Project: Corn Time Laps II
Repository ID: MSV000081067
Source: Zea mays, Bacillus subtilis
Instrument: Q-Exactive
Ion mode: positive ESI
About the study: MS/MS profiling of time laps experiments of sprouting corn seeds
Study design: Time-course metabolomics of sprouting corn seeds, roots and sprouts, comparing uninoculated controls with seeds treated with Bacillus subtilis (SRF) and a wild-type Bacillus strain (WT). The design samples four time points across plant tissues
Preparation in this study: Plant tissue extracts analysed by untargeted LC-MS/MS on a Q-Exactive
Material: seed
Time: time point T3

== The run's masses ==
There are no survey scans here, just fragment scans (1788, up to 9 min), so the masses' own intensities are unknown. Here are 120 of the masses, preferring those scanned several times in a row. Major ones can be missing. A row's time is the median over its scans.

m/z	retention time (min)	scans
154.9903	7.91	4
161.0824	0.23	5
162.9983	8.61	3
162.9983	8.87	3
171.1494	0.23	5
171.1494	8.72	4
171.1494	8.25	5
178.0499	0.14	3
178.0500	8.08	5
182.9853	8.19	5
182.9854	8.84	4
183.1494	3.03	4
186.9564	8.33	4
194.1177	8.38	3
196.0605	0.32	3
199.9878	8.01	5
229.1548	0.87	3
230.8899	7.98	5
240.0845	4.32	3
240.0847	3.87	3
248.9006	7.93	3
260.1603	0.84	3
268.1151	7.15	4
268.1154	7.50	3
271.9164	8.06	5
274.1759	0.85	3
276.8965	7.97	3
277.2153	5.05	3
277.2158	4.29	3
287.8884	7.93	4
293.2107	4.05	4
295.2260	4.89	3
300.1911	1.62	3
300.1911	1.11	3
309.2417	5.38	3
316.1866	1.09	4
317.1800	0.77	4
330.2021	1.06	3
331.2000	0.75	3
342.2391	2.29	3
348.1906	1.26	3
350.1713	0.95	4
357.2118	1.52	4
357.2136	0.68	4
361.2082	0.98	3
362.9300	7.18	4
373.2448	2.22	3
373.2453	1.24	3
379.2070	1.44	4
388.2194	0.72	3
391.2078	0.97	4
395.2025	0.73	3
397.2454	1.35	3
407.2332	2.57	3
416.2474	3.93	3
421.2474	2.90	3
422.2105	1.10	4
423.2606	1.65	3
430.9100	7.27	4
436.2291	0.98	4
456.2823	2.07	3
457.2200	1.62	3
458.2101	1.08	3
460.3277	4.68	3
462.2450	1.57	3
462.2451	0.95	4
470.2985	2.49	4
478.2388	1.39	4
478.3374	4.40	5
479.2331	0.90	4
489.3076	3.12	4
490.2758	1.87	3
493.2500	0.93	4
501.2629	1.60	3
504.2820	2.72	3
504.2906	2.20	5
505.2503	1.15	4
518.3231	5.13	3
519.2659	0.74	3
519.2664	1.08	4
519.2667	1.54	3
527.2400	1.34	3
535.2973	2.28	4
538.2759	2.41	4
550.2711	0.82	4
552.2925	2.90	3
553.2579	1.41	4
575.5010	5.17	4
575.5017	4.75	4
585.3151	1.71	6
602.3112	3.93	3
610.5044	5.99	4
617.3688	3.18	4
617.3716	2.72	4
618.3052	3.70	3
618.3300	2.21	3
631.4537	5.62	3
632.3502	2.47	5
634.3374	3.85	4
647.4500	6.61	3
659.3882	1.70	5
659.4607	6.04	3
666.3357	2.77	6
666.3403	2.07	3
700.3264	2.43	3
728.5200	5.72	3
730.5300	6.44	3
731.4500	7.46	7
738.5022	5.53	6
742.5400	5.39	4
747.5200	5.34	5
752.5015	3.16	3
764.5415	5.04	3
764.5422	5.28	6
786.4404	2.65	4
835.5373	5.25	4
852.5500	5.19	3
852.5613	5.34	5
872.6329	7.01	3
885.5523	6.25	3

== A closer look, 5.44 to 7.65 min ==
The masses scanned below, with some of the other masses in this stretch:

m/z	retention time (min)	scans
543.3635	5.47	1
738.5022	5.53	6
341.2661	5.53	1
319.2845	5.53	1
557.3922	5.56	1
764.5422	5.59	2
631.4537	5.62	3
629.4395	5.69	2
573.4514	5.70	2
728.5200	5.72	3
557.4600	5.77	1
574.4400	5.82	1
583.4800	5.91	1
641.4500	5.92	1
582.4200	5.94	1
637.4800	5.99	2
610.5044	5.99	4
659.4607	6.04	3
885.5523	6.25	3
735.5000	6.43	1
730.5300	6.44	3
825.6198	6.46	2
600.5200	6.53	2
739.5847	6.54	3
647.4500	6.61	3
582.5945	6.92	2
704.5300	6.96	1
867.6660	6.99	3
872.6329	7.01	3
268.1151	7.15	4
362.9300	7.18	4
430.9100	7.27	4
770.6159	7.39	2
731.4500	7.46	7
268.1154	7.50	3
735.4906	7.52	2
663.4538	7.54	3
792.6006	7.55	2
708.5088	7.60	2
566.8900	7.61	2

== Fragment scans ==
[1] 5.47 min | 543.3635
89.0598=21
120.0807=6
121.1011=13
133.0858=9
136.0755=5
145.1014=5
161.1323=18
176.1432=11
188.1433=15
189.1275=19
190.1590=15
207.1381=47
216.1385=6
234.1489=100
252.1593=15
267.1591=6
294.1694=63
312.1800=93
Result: Best ion formula, uncertain: C28H51N2O8+.
Assigned peaks:
- 312.1800 C16H26NO5+
- 294.1694 C16H24NO4+
- 267.1591 C15H23O4+
- 252.1593 C14H22NO3+
- 234.1489 C14H20NO2+
- 216.1385 C14H18NO+
- 207.1381 C13H19O2+
- 190.1590 C13H20N+
- 189.1275 C13H17O+
- 188.1433 C13H18N+
- 176.1432 C12H18N+
- 161.1323 C12H17+
- 145.1014 C11H13+
- 136.0755 C8H10NO+
- 121.1011 C9H13+
- 120.0807 C8H10N+

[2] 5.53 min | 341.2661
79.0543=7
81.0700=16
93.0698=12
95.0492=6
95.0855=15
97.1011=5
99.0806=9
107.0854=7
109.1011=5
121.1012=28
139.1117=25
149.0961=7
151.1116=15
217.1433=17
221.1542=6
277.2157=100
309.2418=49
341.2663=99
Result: By mass alone: 121.1012 C9H13+, 109.1011 C8H13+, 107.0854 C8H11+, 99.0806 C6H11O+, 97.1011 C7H13+, 95.0855 C7H11+, 95.0492 C6H7O+, 93.0698 C7H9+, 81.0700 C6H9+, 79.0543 C6H7+.

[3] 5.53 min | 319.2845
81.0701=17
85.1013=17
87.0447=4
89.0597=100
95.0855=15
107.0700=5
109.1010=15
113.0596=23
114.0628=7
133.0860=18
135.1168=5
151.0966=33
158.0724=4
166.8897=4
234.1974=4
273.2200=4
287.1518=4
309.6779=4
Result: Likely Triethylene Glycol Monododecyl Ether, CCCCCCCCCCCCOCCOCCOCCO or a close isomer (C18H38O4, [M+H]+). Likely class: Organooxygen compounds.
Assigned peaks:
- 151.0966 C6H15O4+
- 135.1168 C10H15+
- 113.0596 C6H9O2+
- 109.1010 C8H13+
- 107.0700 C4H11O3+
- 95.0855 C7H11+
- 87.0447 C4H7O2+
- 85.1013 C6H13+
- 81.0701 C6H9+

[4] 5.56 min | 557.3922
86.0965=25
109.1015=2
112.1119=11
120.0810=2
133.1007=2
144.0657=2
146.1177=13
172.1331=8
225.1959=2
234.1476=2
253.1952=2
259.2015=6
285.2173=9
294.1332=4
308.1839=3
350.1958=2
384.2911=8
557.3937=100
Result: Candidate ion formulas, none certain: C33H53N2O5+, score 0.08. By mass alone: 146.1177 C7H16NO2+, 144.0657 C6H10NO3+, 133.1007 C10H13+, 120.0810 C8H10N+, 112.1119 C7H14N+, 109.1015 C8H13+, 86.0965 C5H12N+.

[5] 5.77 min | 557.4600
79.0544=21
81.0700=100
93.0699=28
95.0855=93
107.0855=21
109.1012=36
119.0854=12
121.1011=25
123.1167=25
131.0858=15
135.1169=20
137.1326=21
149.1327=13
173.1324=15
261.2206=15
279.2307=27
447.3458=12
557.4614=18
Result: Best ion formula, uncertain: C36H61O4+.
Assigned peaks:
- 557.4614 C36H61O4+ precursor
- 447.3458 C28H47O4+
- 279.2307 C18H31O2+
- 261.2206 C18H29O+
- 173.1324 C13H17+
- 149.1327 C11H17+
- 137.1326 C10H17+
- 135.1169 C10H15+
- 131.0858 C10H11+
- 123.1167 C9H15+
- 121.1011 C9H13+
- 119.0854 C9H11+
- 109.1012 C8H13+
- 107.0855 C8H11+
- 95.0855 C7H11+
- 93.0699 C7H9+
- 81.0700 C6H9+
- 79.0544 C6H7+

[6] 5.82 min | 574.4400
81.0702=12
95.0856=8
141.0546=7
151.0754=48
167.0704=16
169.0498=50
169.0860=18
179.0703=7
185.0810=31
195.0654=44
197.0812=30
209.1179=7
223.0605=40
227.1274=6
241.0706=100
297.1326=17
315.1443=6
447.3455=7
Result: By mass alone: 95.0856 C7H11+, 81.0702 C6H9+.

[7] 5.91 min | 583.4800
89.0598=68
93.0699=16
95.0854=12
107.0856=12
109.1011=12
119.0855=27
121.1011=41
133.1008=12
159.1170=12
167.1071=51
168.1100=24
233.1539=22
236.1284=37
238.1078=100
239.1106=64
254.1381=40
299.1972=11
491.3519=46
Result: By mass alone: 159.1170 C12H15+, 133.1008 C10H13+, 121.1011 C9H13+, 119.0855 C9H11+, 109.1011 C8H13+, 107.0856 C8H11+, 95.0854 C7H11+, 93.0699 C7H9+, 89.0598 C4H9O2+.

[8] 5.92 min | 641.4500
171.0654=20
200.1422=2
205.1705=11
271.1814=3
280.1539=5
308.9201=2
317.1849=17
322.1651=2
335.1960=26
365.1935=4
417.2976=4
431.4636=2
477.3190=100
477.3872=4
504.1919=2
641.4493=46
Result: Best ion formula, uncertain: C36H62N2NaO6+. This ion alone may not settle the call.
Assigned peaks:
- 641.4493 C36H62N2NaO6+ precursor
- 365.1935 C18H30NaO6+
- 280.1539 C15H22NO4+
- 205.1705 C13H21N2+
- 171.0654 C8H11O4+

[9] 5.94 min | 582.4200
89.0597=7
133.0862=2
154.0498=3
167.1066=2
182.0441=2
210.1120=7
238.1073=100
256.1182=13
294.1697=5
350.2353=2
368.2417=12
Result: Candidate ion formulas, none certain: C29H60NO10+, score 0.59. The first would be C29H56O10 as [M+NH4]+. If C29H60NO10+: fragment formulas: 294.1697 C16H24NO4+, 256.1182 C12H18NO5+, 238.1073 C12H16NO4+, 210.1120 C11H16NO3+, 89.0597 C4H9O2+.

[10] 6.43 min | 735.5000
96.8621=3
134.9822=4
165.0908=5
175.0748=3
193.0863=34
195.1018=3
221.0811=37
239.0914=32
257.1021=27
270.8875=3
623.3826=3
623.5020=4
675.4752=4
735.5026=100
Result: Candidate ion formulas, none certain: C42H71O10+, score 0.13.

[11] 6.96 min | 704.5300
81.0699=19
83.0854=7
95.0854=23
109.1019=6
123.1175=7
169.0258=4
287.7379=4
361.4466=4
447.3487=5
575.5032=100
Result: By mass alone: 123.1175 C9H15+, 109.1019 C8H13+, 95.0854 C7H11+, 83.0854 C6H11+, 81.0699 C6H9+.

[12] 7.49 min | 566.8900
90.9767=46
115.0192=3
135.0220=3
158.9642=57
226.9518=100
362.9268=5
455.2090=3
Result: Reads as salt cluster ion.

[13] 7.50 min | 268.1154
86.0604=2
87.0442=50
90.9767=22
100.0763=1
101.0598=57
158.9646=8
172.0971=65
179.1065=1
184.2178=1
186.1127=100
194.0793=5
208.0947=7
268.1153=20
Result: Likely formula C11H19NO5 ([M+Na]+, ion C11H19NNaO5+). Likely class: Carboxylic acids and derivatives. This ion alone may not settle the call.
Assigned peaks:
- 268.1153 C11H19NNaO5+ precursor
- 208.0947 C9H15NNaO3+
- 194.0793 C8H13NNaO3+
- 186.1127 C9H16NO3+
- 172.0971 C8H14NO3+
- 101.0598 C5H9O2+
- 87.0442 C4H7O2+

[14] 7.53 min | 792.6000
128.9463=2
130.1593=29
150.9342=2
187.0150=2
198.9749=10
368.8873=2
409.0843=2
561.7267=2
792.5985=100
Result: A weak lead: HexCer 38:2;O3, C44H83NO9, [M+Na]+. This ion alone may not settle the call.
Assigned peaks:
- 792.5985 C44H83NNaO9+ precursor
- 130.1593 C8H20N+

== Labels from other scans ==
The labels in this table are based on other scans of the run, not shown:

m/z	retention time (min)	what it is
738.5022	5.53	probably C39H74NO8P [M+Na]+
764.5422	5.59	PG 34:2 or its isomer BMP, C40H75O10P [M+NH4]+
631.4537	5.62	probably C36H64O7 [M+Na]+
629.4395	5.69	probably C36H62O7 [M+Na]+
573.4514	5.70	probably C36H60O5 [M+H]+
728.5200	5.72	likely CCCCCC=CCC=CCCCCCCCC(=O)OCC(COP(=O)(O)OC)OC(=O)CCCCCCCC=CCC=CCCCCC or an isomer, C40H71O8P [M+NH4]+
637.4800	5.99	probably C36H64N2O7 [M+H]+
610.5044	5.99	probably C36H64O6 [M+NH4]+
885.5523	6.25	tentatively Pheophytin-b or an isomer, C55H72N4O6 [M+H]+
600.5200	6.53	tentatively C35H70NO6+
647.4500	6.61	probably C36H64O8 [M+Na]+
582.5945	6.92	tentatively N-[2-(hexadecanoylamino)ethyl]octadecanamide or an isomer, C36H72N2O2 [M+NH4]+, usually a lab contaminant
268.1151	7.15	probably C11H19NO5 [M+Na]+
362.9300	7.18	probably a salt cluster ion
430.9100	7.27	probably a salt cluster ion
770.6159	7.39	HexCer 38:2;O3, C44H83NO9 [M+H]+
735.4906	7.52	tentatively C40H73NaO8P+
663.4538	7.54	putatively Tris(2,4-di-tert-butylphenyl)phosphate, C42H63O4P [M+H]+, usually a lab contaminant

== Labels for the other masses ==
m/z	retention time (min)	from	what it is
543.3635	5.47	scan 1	tentatively C28H51N2O8+
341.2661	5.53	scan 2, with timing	probably [M+Na]+ of the molecule that gives 319.2845 (likely Triethylene Glycol Monododecyl Ether or an isomer), usually a lab contaminant
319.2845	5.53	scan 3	likely Triethylene Glycol Monododecyl Ether or an isomer, C18H38O4 [M+H]+, usually a lab contaminant
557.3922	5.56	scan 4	unknown
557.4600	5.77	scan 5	tentatively C36H61O4+
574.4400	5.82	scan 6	unknown
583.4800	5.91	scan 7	unknown
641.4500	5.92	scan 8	tentatively C36H62N2NaO6+
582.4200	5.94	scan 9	unknown
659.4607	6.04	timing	probably [M+Na]+ of the molecule that gives 637.4800 (C36H64N2O7)
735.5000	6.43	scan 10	unknown
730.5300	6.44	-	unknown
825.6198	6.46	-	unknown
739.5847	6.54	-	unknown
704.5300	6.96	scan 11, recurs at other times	unknown (perhaps background, or a peak's tail)
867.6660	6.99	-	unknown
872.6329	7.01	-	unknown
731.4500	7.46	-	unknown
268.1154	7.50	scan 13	probably C11H19NO5 [M+Na]+
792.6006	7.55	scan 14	tentatively HexCer 38:2;O3, C44H83NO9 [M+Na]+
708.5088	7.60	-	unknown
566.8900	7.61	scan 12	probably a salt cluster ion

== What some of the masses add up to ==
- At 5.53 min, 2 masses probably come from one molecule, likely Triethylene Glycol Monododecyl Ether or an isomer (C18H38O4), usually a lab contaminant: 319.2845 [M+H]+ and 341.2661 [M+Na]+.
- At 5.99 min, 2 masses probably come from one molecule, C36H64N2O7: 637.4800 [M+H]+ and 659.4607 [M+Na]+.